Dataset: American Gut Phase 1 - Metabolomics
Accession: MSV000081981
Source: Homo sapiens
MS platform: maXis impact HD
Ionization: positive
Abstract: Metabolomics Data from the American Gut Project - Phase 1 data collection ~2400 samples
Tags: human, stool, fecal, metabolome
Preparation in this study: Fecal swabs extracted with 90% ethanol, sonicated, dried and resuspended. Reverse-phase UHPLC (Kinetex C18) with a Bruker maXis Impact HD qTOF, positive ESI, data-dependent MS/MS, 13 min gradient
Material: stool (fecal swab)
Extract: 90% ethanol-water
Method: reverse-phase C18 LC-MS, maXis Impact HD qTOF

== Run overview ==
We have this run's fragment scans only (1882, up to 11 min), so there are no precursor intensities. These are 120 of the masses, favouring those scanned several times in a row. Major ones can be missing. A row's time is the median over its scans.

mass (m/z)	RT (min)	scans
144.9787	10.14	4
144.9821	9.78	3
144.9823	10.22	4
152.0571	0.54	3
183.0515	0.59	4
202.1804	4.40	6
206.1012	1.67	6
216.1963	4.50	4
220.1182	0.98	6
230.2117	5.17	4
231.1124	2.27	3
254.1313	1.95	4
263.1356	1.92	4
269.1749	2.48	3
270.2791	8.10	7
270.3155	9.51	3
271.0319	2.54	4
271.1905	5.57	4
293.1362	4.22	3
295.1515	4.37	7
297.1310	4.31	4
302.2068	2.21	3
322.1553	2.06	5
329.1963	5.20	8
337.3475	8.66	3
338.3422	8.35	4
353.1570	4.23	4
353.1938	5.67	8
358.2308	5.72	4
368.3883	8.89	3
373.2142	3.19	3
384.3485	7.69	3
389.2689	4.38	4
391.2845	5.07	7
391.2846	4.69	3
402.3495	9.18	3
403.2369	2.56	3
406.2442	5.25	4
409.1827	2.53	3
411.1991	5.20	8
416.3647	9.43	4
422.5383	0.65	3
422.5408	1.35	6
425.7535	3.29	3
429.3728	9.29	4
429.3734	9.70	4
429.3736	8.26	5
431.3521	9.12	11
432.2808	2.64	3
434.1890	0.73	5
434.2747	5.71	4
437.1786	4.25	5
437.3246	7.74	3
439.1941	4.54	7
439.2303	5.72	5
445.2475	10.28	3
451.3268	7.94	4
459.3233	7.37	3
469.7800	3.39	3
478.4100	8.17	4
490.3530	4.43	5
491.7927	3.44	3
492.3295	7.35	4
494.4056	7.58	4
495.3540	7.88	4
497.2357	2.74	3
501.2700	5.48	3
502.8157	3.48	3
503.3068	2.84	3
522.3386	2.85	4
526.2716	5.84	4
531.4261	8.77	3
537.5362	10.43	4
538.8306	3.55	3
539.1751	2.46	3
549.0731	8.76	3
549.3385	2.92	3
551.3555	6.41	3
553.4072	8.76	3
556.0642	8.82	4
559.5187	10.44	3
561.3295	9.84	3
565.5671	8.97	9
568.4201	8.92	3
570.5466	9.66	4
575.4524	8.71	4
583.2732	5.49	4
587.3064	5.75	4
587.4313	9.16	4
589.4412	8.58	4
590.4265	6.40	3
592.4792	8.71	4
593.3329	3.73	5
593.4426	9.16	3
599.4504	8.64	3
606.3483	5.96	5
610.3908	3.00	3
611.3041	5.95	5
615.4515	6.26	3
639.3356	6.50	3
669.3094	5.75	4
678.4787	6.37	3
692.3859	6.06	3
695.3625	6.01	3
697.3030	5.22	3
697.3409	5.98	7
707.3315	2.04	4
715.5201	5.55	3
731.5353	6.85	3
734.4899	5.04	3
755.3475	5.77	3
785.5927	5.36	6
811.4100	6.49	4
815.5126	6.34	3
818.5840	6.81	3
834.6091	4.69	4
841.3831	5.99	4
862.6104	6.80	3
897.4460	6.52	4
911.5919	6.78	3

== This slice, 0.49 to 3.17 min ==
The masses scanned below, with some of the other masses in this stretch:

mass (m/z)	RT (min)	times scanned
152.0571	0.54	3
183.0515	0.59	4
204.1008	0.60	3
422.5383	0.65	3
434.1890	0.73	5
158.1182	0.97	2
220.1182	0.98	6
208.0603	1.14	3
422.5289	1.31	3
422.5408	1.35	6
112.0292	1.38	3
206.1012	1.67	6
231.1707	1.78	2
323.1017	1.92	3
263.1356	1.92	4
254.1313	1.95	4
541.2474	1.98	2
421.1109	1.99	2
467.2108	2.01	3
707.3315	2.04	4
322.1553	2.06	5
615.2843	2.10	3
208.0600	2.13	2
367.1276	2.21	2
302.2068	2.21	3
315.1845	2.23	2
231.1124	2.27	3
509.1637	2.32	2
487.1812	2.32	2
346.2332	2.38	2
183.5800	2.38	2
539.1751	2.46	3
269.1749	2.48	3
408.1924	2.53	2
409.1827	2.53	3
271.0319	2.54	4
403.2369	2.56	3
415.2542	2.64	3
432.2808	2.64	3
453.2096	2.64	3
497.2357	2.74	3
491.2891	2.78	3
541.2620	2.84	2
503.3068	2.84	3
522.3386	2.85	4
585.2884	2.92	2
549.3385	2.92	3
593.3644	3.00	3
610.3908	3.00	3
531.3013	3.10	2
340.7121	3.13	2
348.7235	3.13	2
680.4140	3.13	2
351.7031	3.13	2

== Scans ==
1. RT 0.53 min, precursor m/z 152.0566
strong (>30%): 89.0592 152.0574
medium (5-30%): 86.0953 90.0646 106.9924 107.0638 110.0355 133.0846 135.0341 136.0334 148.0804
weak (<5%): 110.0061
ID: Ion formula C5H6N5O+; adduct and structure open. This scan alone may not settle the call.

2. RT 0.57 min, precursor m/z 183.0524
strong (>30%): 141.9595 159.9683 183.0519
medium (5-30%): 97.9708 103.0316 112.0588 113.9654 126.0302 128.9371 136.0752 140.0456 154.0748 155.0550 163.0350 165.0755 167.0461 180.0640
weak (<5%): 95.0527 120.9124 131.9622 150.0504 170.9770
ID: Reads as inorganic or metal-containing ion. This scan alone may not settle the call.

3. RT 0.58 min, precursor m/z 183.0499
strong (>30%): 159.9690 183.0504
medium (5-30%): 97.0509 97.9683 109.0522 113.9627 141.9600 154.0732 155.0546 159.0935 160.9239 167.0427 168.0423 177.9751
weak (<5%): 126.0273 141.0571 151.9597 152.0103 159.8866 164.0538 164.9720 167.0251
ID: Losses from the precursor: CO to 155.0546. Low-mass fragments fit 97.0509 C3H5N4+.

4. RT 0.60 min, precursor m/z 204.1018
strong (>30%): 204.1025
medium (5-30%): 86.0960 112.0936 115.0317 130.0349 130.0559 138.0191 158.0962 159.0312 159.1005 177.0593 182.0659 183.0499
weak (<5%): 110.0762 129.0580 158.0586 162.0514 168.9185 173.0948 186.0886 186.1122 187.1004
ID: Tentative composition C12H14NO2+.

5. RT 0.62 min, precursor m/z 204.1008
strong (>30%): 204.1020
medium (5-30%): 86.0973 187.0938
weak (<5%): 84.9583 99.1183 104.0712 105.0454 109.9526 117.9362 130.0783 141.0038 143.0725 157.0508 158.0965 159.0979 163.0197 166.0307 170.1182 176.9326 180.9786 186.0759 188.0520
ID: Losses from the precursor: CH2O2 to 158.0965. Low-mass fragments fit 158.0965 C11H12N+, 157.0508 C8H5N4+, 104.0712 C4H10NO2+.

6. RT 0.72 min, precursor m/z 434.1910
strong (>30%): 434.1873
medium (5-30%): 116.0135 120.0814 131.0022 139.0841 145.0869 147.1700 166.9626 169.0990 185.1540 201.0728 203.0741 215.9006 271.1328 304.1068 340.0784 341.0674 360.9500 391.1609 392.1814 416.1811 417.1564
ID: Losses from the precursor: H2O to 416.1811, C2H2O to 392.1814. Low-mass fragments fit 120.0814 C8H10N+. Possible markers: 120.0814 (phenylalanine immonium).

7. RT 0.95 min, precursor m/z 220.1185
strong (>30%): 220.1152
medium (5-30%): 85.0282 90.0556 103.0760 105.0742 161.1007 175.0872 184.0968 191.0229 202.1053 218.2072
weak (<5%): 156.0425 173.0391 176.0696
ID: Losses from the precursor: 2 H2O to 184.0968. Low-mass fragments fit 103.0760 C5H11O2+, 85.0282 C4H5O2+.

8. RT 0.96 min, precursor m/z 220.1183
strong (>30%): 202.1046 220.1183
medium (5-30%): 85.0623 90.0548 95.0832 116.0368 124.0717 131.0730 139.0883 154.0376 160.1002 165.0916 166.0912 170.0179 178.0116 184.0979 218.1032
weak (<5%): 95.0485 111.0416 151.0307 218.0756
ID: Ion C9H18NO5+, likely [M+H]+ of C9H17NO5; structure open.

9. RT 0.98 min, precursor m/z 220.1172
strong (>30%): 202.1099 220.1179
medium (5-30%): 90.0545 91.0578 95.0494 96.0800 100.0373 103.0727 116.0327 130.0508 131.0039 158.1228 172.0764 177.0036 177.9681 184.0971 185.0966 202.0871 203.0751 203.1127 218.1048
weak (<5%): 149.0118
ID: Tentative composition C9H18NO5+. This scan alone may not settle the call.

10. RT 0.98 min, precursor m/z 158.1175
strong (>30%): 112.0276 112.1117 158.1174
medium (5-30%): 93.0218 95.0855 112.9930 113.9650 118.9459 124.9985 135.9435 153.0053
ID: Ion formula C8H16NO2+; adduct and structure open. This scan alone may not settle the call.

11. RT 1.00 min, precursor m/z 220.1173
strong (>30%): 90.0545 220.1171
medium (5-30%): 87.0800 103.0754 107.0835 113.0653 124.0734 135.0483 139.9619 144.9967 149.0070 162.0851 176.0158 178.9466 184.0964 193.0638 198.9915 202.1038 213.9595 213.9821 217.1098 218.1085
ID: Ion formula C9H18NO5+; adduct and structure open. This scan alone may not settle the call.

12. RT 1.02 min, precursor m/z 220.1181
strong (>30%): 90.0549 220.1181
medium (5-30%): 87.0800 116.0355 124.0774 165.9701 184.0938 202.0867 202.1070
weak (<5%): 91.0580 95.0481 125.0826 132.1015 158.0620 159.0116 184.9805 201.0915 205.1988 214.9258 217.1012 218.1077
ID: Ion C9H18NO5+, likely [M+H]+ of C9H17NO5; structure open.
Peak formulas, by exact mass:
  220.1181: C9H18NO5+ (precursor)
  202.1070: C9H16NO4+
  132.1015: C6H14NO2+
  90.0549: C3H8NO2+
  87.0800: C5H11O+
Ranked candidates for C9H17NO5 [M+H]+:
  pantothenic acid, CC(C)(CO)C(O)C(=O)NCCC(=O)O 39%
  other 61%

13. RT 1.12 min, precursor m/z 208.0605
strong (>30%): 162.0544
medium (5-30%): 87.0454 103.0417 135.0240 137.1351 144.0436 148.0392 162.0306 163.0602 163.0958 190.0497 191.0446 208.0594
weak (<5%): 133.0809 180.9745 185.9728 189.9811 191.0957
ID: Ion C10H10NO4+, likely [M+H]+ of C10H9NO4; structure open. This scan alone may not settle the call.
Peak formulas, by exact mass:
  208.0594: C10H10NO4+ (precursor)
  190.0497: C10H8NO3+
  162.0544: C9H8NO2+
  148.0392: C8H6NO2+
  144.0436: C9H6NO+
  103.0417: C7H5N+•
Ranked candidates for C10H9NO4 [M+H]+:
  2-(6-hydroxy-2-oxo-1,3-dihydroindol-3-yl)acetic acid, O=C(O)CC1C(=O)Nc2cc(O)ccc21 7%
  2-(7-hydroxy-2-oxo-1,3-dihydroindol-3-yl)acetic acid, O=C(O)CC1C(=O)Nc2c(O)cccc21 6%
  2-(5-hydroxy-2-oxo-1,3-dihydroindol-3-yl)acetic acid, O=C(O)CC1C(=O)Nc2ccc(O)cc21 (in silico) 4%
  other 83%

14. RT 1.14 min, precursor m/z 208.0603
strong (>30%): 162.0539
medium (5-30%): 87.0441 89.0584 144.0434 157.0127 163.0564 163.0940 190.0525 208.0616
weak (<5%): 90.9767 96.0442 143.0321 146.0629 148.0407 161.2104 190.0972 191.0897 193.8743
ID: Ion formula C10H10NO4+; adduct and structure open. This scan alone may not settle the call.

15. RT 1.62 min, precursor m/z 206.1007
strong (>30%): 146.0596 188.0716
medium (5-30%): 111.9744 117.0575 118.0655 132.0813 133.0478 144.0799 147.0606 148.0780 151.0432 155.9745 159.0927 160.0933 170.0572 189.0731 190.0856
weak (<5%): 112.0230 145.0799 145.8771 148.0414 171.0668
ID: [M+H]+ of C11H12N2O2, probably Tryptophan, NC(Cc1c[nH]c2ccccc12)C(=O)O. Class: Indoles and derivatives. The selected precursor is its M+1 isotope peak.

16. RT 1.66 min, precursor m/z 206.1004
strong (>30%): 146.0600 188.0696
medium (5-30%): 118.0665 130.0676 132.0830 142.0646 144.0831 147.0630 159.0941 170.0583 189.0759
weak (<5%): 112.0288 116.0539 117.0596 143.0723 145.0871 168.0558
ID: Ion formula C11H13N2O2+; adduct and structure open. The selected precursor is its M+1 isotope peak.

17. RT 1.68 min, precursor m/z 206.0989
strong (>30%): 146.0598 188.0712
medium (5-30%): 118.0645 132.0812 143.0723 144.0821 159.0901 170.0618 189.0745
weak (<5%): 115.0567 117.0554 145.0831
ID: Low-mass fragments fit 132.0812 C9H10N+.

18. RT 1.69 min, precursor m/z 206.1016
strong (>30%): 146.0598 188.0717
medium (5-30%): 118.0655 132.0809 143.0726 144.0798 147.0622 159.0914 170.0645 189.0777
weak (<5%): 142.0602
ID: Low-mass fragments fit 132.0809 C9H10N+, 118.0655 C8H8N+.

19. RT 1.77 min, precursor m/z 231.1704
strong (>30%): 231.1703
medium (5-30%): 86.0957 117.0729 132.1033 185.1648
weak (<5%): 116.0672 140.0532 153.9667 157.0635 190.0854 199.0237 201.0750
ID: Ion formula C11H23N2O3+; adduct and structure open. This scan alone may not settle the call.

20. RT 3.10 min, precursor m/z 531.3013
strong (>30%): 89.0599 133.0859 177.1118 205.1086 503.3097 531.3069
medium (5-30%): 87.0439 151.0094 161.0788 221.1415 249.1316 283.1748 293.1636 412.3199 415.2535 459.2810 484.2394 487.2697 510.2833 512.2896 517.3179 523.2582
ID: Low-mass fragments fit 89.0599 C4H9O2+, 87.0439 C4H7O2+. Possible markers: 89.0599 (polyethylene glycol unit).

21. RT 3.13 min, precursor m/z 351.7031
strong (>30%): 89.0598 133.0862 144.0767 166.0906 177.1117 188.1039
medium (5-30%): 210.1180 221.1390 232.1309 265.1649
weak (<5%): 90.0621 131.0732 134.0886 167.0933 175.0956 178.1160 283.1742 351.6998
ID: Low-mass fragments fit 144.0767 C5H10N3O2+, 89.0598 C4H9O2+. Possible markers: 89.0598 (polyethylene glycol unit).

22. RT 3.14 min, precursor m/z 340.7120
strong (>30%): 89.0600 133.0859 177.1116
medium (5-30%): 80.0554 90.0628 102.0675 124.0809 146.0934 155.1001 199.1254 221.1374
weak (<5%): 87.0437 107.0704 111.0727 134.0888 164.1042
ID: Low-mass fragments fit 89.0600 C4H9O2+. Possible markers: 89.0600 (polyethylene glycol unit).

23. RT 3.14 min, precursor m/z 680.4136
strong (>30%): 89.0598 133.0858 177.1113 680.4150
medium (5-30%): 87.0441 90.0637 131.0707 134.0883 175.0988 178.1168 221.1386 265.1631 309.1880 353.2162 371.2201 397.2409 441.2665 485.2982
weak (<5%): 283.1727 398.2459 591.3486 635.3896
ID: Low-mass fragments fit 131.0707 C6H11O3+, 89.0598 C4H9O2+, 87.0441 C4H7O2+. Possible markers: 89.0598 (polyethylene glycol unit).

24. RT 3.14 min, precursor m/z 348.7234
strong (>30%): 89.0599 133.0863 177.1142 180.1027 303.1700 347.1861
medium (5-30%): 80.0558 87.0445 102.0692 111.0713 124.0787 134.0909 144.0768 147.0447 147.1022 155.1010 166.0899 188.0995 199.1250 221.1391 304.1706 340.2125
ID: Low-mass fragments fit 147.1022 C7H15O3+, 144.0768 C5H10N3O2+, 89.0599 C4H9O2+, 87.0445 C4H7O2+. Possible markers: 89.0599 (polyethylene glycol unit).

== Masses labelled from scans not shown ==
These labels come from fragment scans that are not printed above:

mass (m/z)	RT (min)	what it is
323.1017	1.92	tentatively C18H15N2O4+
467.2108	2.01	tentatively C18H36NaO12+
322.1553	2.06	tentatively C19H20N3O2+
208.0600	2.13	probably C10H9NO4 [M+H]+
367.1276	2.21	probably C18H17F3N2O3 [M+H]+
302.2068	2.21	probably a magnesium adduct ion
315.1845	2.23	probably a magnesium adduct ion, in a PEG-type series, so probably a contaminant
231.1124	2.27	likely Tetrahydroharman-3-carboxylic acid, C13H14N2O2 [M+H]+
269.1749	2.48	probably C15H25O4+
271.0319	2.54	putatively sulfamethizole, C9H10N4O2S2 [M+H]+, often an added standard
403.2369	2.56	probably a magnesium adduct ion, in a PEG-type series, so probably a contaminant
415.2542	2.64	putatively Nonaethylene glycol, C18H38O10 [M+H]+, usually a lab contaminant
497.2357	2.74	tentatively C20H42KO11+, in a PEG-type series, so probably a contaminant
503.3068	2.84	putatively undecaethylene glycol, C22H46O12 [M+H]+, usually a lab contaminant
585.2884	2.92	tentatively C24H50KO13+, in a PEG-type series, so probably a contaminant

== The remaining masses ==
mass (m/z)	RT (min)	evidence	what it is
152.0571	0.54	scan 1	probably C5H6N5O+
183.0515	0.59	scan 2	probably an inorganic or metal-containing ion
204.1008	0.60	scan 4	tentatively C12H14NO2+
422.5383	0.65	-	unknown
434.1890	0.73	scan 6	unknown
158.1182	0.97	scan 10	probably C8H16NO2+
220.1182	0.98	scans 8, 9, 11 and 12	probably C9H17NO5 [M+H]+
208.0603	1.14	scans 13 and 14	probably C10H9NO4 [M+H]+
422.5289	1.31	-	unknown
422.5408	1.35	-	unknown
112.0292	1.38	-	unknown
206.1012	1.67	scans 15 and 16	perhaps an isotope peak of C11H13N2O2+
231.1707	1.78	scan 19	probably C11H23N2O3+
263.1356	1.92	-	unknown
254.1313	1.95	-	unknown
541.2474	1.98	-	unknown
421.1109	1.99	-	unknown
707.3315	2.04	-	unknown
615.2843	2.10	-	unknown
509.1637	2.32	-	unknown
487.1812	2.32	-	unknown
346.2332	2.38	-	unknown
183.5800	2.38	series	likely an ethoxylated polymer, one of a series with steps of C2H4O
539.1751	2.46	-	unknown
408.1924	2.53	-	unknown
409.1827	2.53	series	likely an ethoxylated polymer, one of a series with steps of C2H4O
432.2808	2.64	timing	probably [M+NH4]+ of the molecule that gives 415.2542 (putatively Nonaethylene glycol), usually a lab contaminant
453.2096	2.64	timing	probably [M+K]+ of the molecule that gives 415.2542 (putatively Nonaethylene glycol), usually a lab contaminant
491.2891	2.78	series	likely an ethoxylated polymer, one of a series with steps of C2H4O
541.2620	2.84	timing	probably [M+K]+ of the molecule that gives 503.3068 (putatively undecaethylene glycol), usually a lab contaminant
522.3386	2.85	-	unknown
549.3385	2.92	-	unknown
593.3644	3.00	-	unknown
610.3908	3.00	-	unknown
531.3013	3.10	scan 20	unknown
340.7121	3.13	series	likely an ethoxylated polymer, one of a series with steps of C2H4O
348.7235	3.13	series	likely an ethoxylated polymer, one of a series with steps of C2H4O
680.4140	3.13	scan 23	unknown
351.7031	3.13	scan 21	unknown

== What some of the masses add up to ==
- At 2.64 min, 3 masses probably come from one molecule, putatively Nonaethylene glycol (C18H38O10), usually a lab contaminant: 415.2542 [M+H]+, 432.2808 [M+NH4]+ and 453.2096 [M+K]+.
- At 2.84 min, 2 masses probably come from one molecule, putatively undecaethylene glycol (C22H46O12), usually a lab contaminant: 503.3068 [M+H]+ and 541.2620 [M+K]+.